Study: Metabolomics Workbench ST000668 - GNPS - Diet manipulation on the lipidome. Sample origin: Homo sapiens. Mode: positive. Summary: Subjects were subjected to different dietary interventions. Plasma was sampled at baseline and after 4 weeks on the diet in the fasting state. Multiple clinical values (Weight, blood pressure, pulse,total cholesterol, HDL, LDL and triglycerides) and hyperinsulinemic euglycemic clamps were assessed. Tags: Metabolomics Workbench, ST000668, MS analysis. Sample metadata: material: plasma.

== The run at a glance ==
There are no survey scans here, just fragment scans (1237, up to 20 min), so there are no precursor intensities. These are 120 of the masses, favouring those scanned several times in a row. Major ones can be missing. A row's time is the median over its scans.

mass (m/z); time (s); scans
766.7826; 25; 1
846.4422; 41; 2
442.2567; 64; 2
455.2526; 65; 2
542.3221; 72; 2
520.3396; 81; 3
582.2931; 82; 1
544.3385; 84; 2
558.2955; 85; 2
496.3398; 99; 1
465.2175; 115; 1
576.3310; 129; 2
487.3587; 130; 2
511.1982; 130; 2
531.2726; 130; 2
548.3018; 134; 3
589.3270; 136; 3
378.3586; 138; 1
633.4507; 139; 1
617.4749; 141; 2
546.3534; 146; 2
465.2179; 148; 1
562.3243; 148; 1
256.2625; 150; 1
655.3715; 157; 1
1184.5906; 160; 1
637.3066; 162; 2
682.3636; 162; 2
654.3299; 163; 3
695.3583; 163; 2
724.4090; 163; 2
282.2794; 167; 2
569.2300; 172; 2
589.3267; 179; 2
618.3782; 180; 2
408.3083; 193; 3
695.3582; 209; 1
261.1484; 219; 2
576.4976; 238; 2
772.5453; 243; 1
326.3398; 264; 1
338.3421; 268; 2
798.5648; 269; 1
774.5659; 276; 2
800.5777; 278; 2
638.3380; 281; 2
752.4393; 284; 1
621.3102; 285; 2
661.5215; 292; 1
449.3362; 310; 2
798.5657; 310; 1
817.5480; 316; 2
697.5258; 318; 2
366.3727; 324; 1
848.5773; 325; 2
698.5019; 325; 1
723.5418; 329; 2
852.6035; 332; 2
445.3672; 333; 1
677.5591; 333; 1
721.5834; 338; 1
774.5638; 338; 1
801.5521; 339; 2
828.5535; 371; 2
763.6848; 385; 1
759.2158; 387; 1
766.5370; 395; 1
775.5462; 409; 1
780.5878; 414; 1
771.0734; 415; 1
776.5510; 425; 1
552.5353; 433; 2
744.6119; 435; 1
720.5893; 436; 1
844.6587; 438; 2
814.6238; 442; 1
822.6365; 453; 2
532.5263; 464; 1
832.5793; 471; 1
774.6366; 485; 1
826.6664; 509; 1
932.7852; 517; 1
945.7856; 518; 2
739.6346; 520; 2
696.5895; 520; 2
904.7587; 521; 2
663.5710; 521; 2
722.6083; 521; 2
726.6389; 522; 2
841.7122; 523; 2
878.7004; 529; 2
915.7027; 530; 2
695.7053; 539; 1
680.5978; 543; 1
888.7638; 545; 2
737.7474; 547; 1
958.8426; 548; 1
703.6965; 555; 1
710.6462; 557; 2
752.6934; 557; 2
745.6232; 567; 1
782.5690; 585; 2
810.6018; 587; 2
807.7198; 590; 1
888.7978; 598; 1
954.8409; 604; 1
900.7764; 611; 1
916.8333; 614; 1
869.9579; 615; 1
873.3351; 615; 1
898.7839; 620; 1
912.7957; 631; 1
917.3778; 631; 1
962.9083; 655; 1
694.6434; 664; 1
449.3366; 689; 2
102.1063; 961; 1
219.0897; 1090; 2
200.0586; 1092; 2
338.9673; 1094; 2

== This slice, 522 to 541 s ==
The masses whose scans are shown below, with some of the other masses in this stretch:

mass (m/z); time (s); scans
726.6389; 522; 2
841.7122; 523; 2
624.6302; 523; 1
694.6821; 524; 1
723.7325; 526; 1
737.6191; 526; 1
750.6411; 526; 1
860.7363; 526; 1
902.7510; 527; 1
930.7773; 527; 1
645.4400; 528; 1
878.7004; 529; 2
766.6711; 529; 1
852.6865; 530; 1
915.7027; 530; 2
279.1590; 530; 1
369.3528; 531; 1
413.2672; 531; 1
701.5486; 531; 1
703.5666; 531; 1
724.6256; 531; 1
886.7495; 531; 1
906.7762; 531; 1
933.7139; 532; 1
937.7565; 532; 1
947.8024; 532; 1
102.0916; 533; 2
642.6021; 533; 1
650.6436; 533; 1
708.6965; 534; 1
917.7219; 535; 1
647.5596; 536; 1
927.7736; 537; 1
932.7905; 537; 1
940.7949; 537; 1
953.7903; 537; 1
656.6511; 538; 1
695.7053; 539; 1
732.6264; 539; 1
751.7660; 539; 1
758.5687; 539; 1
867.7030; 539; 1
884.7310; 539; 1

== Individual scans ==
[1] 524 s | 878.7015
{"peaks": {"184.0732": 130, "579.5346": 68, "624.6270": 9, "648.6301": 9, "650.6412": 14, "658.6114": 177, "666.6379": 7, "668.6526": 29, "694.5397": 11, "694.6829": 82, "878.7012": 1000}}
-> Level 3: PC O-44:5 | C52H96NO7P | [M+H]+.

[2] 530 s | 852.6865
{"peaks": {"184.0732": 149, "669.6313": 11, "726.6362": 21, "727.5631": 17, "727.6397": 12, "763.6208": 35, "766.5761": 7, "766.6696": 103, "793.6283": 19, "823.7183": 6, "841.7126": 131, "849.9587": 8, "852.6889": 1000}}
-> Peaks explained: 766.5761 C44H81NO7P+, 727.5631 C42H80O7P+, 184.0732 C5H15NO4P+. Lipid: PC O-42:4 (C50H94NO7P, [M+H]+). Only the total of carbons and double bonds is known.

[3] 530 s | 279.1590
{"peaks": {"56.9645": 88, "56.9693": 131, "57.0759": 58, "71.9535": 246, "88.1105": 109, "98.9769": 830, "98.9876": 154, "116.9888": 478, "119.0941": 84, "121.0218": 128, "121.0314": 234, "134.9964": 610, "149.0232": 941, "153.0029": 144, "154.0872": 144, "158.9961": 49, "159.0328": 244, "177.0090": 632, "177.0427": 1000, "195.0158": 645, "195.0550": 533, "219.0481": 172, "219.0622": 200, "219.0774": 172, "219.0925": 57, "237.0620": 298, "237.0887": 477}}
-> Composition C16H23O4+; not identified further. Some main peaks are unassigned, so the spectrum may be mixed.

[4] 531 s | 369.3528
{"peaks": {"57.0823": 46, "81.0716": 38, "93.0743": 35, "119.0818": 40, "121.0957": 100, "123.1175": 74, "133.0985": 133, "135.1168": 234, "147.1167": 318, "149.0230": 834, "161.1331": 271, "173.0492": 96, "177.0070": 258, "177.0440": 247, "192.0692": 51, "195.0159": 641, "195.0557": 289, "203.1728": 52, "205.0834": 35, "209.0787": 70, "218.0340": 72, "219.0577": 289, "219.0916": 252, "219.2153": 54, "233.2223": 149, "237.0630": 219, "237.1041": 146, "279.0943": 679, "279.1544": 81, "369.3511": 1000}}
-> Composition C27H45+; not identified further. This scan alone may not settle the call. Some main peaks are unassigned, so the spectrum may be mixed.

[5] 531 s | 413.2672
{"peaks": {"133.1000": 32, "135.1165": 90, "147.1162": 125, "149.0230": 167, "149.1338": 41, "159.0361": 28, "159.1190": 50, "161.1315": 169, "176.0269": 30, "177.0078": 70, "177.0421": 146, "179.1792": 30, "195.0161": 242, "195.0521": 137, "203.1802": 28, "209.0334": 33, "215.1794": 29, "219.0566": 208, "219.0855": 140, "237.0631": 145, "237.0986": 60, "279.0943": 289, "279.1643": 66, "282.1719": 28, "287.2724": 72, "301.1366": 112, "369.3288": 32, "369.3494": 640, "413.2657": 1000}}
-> Tentative composition C24H38NaO4+. This scan alone may not settle the call. Some main peaks are unassigned, so the spectrum may be mixed.

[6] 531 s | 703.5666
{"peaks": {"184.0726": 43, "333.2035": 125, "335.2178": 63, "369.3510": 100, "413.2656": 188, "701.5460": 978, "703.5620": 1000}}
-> Tentative composition C45H76NaO4+. This ion alone may not settle the call.

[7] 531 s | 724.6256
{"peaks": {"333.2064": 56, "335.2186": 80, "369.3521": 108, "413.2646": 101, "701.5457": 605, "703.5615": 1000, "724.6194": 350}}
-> Tentative composition C47H82NO4+. This scan alone may not settle the call. Some main peaks are unassigned, so the spectrum may be mixed.

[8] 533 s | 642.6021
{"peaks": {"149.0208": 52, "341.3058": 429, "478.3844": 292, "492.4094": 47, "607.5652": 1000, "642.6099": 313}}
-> Peaks explained: 607.5652 C39H75O4+, 341.3058 C21H41O3+. DG 18:0_18:0, C39H76O5, [M+NH4]+; diacylglycerol by its class-specific fragments. Branching and the place of the chain on the backbone are not determined.

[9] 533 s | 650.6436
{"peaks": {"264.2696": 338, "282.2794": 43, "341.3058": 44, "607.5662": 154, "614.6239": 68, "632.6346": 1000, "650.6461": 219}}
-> Fragments: 632.6346 C42H82NO2+, 614.6239 C42H80NO+, 341.3058 C21H41O3+, 282.2794 C18H36NO+, 264.2696 C18H34N+. [M+H]+ of Cer 18:1;O2/24:0, C42H83NO3 (rule-based lipid annotation). Double-bond positions are not determined.

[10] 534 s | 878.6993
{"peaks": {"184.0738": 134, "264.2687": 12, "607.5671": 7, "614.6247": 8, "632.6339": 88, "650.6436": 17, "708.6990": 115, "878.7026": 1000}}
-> Peaks explained: 650.6436 C42H84NO3+, 632.6339 C42H82NO2+, 184.0738 C5H15NO4P+. ether phosphatidylcholine; PC O-44:5; C52H96NO7P; [M+H]+. Sum composition; the individual chains are not resolved.

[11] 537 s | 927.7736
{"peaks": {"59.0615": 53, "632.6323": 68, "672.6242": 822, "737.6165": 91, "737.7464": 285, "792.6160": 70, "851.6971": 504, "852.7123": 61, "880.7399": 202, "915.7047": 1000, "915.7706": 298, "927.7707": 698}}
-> Tentative composition C57H103N2O7+. This ion alone may not settle the call. Estimated probability 0.66.

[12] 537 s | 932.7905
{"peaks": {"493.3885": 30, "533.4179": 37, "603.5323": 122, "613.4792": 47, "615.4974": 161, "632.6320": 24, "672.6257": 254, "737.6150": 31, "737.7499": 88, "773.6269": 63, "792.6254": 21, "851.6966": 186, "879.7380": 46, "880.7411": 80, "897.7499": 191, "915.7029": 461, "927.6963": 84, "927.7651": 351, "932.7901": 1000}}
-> Composition C57H106NO8+; not identified further. This scan alone may not settle the call.

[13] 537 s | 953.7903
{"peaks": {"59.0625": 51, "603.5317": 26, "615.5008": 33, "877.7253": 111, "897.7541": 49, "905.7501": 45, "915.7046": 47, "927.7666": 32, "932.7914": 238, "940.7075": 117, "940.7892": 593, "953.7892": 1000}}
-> Tentative composition C59H105N2O7+. This ion alone may not settle the call. Estimated probability 0.73.

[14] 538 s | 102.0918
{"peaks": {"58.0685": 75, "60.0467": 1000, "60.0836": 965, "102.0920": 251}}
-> Tentative composition C5H12NO+. Some main peaks are unassigned, so the spectrum may be mixed.

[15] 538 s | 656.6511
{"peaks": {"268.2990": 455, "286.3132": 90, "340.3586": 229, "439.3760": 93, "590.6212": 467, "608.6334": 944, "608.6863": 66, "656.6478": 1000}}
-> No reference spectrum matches. Candidate ion formulas, none certain: C41H86NO4+, score 0.29.

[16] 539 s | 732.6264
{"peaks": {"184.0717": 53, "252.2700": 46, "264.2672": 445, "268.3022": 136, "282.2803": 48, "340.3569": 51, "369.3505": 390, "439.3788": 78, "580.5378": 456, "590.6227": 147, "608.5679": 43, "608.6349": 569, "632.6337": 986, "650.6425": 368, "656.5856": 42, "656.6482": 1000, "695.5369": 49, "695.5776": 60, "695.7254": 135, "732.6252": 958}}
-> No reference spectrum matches. Candidate ion formulas, none certain: C42H87NO6P+, score 0.59. Assuming C42H87NO6P+: fragment formulas: 632.6337 C42H82NO2+, 608.6349 C40H82NO2+.

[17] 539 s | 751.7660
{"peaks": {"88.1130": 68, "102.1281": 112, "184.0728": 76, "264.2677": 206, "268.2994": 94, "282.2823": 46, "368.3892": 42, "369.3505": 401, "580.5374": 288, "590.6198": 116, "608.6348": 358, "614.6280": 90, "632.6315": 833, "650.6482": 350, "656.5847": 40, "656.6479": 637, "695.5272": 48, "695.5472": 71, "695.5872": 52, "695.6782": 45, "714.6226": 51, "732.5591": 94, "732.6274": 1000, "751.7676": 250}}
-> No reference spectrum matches. Formula: undetermined. Low-mass fragments fit 102.1281 C6H16N+, 88.1130 C5H14N+.

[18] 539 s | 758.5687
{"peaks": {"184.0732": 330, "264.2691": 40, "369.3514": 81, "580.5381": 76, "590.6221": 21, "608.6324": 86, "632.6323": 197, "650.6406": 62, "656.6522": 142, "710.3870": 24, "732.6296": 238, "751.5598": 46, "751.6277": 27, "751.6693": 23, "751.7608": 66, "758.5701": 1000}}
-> Fragment formulas: 369.3514 C27H45+, 184.0732 C5H15NO4P+. Fragments are those of a phosphatidylcholine. Mass fits PC 34:2, C42H80NO8P, as [M+H]+. Sum composition; the individual chains are not resolved.

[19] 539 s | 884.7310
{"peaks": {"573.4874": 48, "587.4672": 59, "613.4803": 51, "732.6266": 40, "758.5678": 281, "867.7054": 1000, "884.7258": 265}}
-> Fragment formulas: 867.7054 C55H95O7+, 613.4803 C39H65O5+, 587.4672 C37H63O5+, 573.4874 C37H65O4+. Ion C55H98NO7+, likely [M+NH4]+ of C55H94O7; structure open. Estimated probability 0.93. Likely class: Glycerolipids.

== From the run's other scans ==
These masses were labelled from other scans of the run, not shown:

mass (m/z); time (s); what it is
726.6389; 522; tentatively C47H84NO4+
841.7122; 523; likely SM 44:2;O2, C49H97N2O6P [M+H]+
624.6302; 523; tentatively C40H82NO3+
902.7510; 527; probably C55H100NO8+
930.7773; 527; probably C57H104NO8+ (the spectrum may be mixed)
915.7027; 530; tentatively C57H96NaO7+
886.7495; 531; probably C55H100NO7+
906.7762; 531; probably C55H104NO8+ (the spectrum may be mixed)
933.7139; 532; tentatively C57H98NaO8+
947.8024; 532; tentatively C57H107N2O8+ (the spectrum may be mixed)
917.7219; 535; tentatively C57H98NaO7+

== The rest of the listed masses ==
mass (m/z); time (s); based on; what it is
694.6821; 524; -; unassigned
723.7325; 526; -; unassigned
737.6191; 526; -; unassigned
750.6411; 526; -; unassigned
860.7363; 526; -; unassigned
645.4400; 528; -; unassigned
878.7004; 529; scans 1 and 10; PC O-44:5, C52H96NO7P [M+H]+
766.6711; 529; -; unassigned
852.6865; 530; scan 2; PC O-42:4, C50H94NO7P [M+H]+
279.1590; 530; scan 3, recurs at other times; probably C16H23O4+ (the spectrum may be mixed) (perhaps background, or a peak's tail)
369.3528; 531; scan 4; probably C27H45+ (the spectrum may be mixed)
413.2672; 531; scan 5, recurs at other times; tentatively C24H38NaO4+ (the spectrum may be mixed) (perhaps background, or a peak's tail)
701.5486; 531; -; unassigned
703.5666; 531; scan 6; tentatively C45H76NaO4+
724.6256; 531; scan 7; tentatively C47H82NO4+ (the spectrum may be mixed)
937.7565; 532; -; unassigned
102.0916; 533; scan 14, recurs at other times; tentatively C5H12NO+ (the spectrum may be mixed) (perhaps background, or a peak's tail)
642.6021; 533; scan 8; DG 18:0_18:0, C39H76O5 [M+NH4]+
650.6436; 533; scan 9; Cer 18:1;O2/24:0, C42H83NO3 [M+H]+
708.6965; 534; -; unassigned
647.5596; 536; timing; probably [M+Na]+ of the molecule that gives 642.6021 (DG 18:0_18:0)
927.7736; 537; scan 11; tentatively C57H103N2O7+
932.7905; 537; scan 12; probably C57H106NO8+
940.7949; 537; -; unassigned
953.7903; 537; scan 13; tentatively C59H105N2O7+
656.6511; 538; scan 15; unassigned
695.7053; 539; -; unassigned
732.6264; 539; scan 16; unassigned
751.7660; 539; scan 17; unassigned
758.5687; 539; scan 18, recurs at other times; PC 34:2, C42H80NO8P [M+H]+ (perhaps background, or a peak's tail)
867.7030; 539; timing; probably [M+H]+ of the molecule that gives 884.7310 (C55H94O7)
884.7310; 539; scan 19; probably C55H94O7 [M+NH4]+

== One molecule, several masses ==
- At 533 s, 2 masses probably come from one molecule, DG 18:0_18:0 (C39H76O5): 642.6021 [M+NH4]+ and 647.5596 [M+Na]+.
- At 539 s, 2 masses probably come from one molecule, C55H94O7: 884.7310 [M+NH4]+ and 867.7030 [M+H]+.